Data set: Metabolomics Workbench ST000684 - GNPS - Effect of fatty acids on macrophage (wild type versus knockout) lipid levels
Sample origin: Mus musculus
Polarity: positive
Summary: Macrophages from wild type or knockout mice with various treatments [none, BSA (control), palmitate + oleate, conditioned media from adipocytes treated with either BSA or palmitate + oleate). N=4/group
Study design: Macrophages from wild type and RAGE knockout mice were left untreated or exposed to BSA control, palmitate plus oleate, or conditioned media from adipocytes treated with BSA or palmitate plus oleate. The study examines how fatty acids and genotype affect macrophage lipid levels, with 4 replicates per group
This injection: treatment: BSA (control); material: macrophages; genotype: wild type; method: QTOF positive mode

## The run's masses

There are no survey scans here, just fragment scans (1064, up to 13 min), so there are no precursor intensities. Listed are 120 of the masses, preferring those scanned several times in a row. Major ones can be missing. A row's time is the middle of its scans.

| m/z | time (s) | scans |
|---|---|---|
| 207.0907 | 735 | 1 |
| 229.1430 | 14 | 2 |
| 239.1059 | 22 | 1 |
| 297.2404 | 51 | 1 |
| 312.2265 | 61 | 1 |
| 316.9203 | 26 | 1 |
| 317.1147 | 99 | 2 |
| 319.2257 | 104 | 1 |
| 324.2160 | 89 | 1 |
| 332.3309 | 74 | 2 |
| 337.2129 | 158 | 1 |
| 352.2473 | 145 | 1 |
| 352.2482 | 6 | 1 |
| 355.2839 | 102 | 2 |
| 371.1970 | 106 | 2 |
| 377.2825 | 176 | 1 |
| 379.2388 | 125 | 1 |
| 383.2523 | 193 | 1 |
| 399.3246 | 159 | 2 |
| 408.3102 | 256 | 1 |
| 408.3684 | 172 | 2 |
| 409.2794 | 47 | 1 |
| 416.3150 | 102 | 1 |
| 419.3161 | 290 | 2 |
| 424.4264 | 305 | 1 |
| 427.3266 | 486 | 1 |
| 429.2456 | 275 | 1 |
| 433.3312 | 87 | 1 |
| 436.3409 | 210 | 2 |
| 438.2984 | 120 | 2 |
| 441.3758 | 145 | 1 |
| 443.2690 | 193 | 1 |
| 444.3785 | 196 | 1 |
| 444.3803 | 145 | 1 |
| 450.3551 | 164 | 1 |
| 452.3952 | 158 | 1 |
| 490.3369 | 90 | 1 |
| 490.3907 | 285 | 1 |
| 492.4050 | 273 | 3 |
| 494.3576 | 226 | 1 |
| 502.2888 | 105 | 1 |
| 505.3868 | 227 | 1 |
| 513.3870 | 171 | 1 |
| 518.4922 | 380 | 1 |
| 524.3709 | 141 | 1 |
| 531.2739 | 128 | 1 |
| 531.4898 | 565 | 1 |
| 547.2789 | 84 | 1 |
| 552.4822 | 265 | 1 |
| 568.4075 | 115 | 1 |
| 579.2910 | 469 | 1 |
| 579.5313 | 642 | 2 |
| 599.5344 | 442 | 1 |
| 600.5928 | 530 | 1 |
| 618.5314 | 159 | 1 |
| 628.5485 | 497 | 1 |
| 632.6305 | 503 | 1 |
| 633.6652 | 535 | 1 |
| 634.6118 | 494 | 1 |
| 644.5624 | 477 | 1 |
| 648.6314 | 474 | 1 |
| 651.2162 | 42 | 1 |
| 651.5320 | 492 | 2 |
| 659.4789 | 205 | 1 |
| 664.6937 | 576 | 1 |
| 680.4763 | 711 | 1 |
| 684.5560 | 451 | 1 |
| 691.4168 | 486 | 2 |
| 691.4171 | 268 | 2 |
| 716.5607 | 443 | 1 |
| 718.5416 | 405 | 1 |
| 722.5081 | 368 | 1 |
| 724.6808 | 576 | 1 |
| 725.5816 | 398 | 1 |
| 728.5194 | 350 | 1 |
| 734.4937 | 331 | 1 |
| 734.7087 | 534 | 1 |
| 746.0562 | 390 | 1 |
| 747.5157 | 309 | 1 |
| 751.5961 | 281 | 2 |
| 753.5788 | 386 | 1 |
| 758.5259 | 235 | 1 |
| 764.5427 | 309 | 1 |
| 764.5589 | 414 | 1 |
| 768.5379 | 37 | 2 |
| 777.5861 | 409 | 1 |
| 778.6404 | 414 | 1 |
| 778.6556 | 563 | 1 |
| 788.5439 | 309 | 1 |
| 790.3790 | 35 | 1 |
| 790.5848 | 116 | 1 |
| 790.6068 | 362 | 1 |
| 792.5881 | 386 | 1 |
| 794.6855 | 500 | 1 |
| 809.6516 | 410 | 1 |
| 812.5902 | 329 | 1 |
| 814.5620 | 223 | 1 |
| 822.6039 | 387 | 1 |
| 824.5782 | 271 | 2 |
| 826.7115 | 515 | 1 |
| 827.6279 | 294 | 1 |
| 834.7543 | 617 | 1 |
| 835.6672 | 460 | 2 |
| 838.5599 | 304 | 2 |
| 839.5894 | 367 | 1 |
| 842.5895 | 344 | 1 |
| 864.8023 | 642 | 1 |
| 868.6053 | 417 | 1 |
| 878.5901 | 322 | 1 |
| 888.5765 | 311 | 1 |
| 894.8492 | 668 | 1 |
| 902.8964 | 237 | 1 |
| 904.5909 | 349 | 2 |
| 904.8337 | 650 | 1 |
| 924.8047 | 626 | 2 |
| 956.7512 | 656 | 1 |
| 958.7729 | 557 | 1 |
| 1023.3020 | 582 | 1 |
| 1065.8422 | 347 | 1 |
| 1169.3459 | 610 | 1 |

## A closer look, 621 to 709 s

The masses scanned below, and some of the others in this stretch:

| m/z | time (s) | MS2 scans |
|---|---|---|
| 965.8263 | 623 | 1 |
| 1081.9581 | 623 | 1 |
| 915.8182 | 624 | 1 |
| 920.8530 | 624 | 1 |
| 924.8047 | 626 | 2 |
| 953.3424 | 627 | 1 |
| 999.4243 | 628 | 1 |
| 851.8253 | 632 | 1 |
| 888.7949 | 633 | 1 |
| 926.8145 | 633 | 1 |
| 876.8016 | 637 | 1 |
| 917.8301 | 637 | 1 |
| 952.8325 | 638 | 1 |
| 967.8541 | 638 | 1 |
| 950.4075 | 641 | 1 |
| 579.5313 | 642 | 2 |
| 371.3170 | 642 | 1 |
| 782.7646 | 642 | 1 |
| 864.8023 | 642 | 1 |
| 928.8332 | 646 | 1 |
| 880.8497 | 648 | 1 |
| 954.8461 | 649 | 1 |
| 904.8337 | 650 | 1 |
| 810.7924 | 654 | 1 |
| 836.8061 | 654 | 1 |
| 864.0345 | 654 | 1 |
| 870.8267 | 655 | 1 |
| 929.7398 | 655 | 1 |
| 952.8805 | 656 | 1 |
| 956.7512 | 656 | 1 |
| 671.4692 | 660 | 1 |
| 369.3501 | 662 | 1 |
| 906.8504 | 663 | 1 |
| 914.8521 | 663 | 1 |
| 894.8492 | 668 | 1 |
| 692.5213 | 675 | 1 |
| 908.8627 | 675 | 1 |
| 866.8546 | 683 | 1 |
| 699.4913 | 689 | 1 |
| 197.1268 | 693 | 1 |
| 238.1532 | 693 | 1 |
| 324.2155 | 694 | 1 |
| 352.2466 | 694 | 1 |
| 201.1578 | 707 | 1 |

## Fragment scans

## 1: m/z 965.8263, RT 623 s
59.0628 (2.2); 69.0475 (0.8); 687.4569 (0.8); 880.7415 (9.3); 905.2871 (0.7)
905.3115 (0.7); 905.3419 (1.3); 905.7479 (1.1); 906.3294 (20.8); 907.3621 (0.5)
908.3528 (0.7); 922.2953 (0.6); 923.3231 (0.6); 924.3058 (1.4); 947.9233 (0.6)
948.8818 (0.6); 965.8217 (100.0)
Tentative composition C61H109N2O6+. Another ion of the same compound would help confirm this.

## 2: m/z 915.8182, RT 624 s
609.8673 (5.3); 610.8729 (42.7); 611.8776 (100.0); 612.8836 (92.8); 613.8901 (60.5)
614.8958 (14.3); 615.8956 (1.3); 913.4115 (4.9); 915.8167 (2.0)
Tentative composition C58H108NO6+. What was isolated is the M+1 isotope of that ion.

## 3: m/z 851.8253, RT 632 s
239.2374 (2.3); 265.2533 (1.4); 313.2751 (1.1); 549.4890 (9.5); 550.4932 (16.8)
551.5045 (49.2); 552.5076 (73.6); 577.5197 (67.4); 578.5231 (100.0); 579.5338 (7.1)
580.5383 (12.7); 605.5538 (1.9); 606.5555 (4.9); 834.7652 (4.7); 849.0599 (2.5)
Tentative composition C54H108NO5+.

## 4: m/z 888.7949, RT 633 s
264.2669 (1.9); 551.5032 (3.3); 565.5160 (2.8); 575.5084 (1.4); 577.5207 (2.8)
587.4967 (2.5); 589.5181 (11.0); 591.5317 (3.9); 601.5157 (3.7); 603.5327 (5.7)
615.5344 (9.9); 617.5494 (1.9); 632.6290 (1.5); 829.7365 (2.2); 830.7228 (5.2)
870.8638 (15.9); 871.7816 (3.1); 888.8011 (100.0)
Composition C56H106NO6+; not identified further. Confidence 0.99. Likely class: Glycerolipids.
Annotated peaks:
264.2669 = C18H34N+
551.5032 = C35H67O4+
565.5160 = C36H69O4+
577.5207 = C37H69O4+
589.5181 = C38H69O4+
591.5317 = C38H71O4+
601.5157 = C39H69O4+
603.5327 = C39H71O4+
615.5344 = C40H71O4+
617.5494 = C40H73O4+
632.6290 = C42H82NO2+
830.7228 = C52H96NO6+ (C4H10 lost)
888.8011 = C56H106NO6+ (precursor)

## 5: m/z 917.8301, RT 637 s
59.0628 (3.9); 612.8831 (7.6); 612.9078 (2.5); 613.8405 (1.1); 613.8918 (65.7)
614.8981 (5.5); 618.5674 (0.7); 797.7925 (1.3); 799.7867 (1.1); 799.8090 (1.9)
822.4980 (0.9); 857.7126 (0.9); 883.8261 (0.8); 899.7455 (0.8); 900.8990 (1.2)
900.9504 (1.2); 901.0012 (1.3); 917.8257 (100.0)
Tentative composition C57H109N2O6+. Another ion of the same compound would help confirm this.

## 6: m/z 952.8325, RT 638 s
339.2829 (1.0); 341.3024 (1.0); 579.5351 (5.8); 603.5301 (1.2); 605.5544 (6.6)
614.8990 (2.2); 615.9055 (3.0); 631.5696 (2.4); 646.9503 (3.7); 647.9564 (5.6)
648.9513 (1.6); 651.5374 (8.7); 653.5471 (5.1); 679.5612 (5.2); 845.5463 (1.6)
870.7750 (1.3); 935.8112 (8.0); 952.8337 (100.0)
Composition C61H110NO6+; not identified further.

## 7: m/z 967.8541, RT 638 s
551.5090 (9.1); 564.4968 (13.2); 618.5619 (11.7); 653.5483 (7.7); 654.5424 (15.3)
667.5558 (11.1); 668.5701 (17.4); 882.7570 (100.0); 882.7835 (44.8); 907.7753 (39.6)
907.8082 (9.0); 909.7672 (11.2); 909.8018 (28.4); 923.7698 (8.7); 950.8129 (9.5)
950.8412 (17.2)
Tentative composition C62H112NO6+. What was isolated is the M+1 isotope of that ion. Confidence 0.75.

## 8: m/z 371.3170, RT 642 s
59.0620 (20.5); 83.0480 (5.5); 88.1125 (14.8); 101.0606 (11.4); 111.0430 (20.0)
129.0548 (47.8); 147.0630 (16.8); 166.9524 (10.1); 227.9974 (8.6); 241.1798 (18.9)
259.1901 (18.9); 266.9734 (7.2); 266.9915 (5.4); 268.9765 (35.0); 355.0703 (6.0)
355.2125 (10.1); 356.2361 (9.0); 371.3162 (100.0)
Tentative composition C22H43O4+. A better scan would help confirm this.

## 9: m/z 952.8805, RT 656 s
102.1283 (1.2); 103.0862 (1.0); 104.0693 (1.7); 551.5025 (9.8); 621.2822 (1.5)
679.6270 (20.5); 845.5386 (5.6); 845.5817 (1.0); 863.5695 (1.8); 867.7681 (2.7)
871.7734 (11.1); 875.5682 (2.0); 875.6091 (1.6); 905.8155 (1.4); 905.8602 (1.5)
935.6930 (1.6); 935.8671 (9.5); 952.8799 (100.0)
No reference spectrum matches. No formula scored well. Fragments with one fitting formula: 103.0862 C4H11N2O+, 102.1283 C6H16N+.

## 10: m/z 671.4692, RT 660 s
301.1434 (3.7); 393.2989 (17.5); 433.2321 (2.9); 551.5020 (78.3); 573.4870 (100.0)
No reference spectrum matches. Formula candidates: C41H67O5S+ 0.22.

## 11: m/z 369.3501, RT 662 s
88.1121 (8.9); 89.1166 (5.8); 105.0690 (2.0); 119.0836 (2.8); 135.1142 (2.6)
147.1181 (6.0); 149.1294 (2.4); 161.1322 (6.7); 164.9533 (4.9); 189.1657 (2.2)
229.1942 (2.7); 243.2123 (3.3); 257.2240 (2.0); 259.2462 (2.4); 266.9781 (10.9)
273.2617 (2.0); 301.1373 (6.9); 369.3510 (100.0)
Tentative composition C27H45+. A better scan would help confirm this.

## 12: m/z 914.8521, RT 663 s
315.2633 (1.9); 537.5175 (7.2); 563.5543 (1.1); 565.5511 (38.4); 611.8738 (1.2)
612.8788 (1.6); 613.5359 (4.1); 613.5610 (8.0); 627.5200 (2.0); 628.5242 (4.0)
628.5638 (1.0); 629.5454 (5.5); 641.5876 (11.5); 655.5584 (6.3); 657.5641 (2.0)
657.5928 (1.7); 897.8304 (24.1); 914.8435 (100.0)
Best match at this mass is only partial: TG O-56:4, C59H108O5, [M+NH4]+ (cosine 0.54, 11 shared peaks). No formula scored well.

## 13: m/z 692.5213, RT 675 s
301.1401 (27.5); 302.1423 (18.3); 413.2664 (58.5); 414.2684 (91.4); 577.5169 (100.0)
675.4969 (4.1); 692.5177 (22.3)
Tentative composition C37H75NO8P+. Confidence 0.82.
Annotated peaks:
301.1401 = C11H26O7P+
413.2664 = C19H42O7P+
675.4969 = C37H72O8P+ (NH3 lost)
692.5177 = C37H75NO8P+ (precursor)

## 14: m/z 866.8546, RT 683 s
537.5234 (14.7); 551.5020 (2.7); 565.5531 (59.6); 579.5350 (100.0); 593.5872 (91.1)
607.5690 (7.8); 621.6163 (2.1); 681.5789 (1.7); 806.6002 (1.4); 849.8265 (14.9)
Composition C55H112NO5+; not identified further. Confidence 0.99. Likely class: Glycerolipids.
Annotated peaks:
537.5234 = C35H69O3+
565.5531 = C37H73O3+
593.5872 = C39H77O3+
849.8265 = C55H109O5+ (NH3 lost)

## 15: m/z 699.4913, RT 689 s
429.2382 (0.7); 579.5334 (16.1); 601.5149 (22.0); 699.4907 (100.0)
C37H73NaO8P+; most likely C37H73O8P as [M+Na]+. No structure assigned. Confidence 0.80. Likely class: Glycerophospholipids.
Annotated peaks:
579.5334 = C35H72NaO4+
601.5149 = C37H70NaO4+ (H3PO4 lost)
699.4907 = C37H73NaO8P+ (precursor)

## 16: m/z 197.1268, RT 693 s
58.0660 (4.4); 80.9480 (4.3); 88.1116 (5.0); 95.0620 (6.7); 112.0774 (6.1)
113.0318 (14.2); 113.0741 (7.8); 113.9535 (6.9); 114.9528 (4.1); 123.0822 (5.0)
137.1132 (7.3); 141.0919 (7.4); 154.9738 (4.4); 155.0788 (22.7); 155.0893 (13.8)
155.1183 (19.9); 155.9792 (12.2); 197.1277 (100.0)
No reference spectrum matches. No formula scored well. Mass differences fit C3H6 to 155.0788. Fragments with one fitting formula: 155.1183 C8H15N2O+, 88.1116 C5H14N+.

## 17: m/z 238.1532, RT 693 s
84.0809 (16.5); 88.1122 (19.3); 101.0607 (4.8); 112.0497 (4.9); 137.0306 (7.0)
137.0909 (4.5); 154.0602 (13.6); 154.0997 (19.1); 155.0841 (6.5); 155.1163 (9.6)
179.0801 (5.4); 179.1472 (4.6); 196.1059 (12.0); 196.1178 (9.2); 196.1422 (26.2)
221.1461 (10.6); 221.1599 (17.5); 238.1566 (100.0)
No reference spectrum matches. No formula scored well. Mass differences fit C2H2O to 196.1422, C3H6 to 196.1059, C3H9N to 179.0801. Fragments with one fitting formula: 154.0602 C6H8N3O2+, 112.0497 C4H6N3O+, 88.1122 C5H14N+, 84.0809 C5H10N+. Possible markers: 84.0809 (lysine or pipecolate immonium).

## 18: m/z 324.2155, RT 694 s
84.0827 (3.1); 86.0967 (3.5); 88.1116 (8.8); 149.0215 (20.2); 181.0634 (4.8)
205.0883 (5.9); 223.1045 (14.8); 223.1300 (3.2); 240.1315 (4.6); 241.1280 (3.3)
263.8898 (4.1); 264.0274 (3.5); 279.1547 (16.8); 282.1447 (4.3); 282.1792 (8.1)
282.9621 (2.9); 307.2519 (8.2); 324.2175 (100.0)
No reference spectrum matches. No formula scored well. Fragments with one fitting formula: 88.1116 C5H14N+, 86.0967 C5H12N+. Possible markers: 86.0967 (leucine or isoleucine immonium).

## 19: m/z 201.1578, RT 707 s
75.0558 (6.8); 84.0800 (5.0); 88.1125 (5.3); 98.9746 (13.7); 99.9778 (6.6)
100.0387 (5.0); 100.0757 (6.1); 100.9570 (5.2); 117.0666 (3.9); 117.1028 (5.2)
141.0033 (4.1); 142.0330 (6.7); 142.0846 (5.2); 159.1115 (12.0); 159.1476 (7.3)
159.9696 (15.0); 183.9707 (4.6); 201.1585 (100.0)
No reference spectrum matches. No formula scored well. Mass differences fit C2H2O to 159.1476, C3H6 to 159.1115, C3H9N to 142.0846. Fragments with one fitting formula: 100.0757 C5H10NO+, 100.0387 C4H6NO2+, 88.1125 C5H14N+, 84.0800 C5H10N+. Possible markers: 84.0800 (lysine or pipecolate immonium).

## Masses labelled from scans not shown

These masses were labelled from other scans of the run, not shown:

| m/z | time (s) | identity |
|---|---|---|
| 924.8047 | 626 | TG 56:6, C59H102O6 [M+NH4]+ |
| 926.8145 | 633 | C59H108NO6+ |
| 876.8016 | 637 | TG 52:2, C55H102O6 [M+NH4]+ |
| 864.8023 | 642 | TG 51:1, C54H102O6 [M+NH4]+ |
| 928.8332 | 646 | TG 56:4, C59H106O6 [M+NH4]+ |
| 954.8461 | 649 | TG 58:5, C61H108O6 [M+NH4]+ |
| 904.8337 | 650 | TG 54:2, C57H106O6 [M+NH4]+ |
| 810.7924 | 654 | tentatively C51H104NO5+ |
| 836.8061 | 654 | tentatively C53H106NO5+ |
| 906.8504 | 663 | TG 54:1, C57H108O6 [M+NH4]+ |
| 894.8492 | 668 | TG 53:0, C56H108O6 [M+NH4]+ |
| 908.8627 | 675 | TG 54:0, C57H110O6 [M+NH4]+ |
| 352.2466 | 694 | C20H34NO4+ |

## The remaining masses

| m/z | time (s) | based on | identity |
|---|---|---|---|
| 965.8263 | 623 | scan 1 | tentatively C61H109N2O6+ |
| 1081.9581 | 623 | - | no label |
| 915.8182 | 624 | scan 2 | perhaps an isotope peak of C58H108NO6+ |
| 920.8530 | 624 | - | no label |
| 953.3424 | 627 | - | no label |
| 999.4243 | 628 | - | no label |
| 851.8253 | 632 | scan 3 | perhaps an isotope peak of C54H108NO5+ |
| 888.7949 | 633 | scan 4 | C56H106NO6+ |
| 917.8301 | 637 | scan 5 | tentatively C57H109N2O6+ |
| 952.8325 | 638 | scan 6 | probably C61H110NO6+ |
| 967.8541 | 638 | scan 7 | perhaps an isotope peak of C62H112NO6+ |
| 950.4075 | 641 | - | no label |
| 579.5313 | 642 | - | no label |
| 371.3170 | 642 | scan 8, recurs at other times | tentatively C22H43O4+ (perhaps background, or a peak's tail) |
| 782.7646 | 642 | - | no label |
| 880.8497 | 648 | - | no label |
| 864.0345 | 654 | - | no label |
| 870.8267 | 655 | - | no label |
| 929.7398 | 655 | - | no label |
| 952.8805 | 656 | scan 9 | no label |
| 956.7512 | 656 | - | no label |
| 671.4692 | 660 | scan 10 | no label |
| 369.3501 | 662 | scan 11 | tentatively C27H45+ |
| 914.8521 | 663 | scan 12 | no label |
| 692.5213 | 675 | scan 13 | tentatively C37H75NO8P+ |
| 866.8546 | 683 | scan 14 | C55H112NO5+ |
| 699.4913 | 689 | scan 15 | probably C37H73O8P [M+Na]+ |
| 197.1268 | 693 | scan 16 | no label |
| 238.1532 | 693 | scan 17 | no label |
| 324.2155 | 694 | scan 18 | no label |
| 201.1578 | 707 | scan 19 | no label |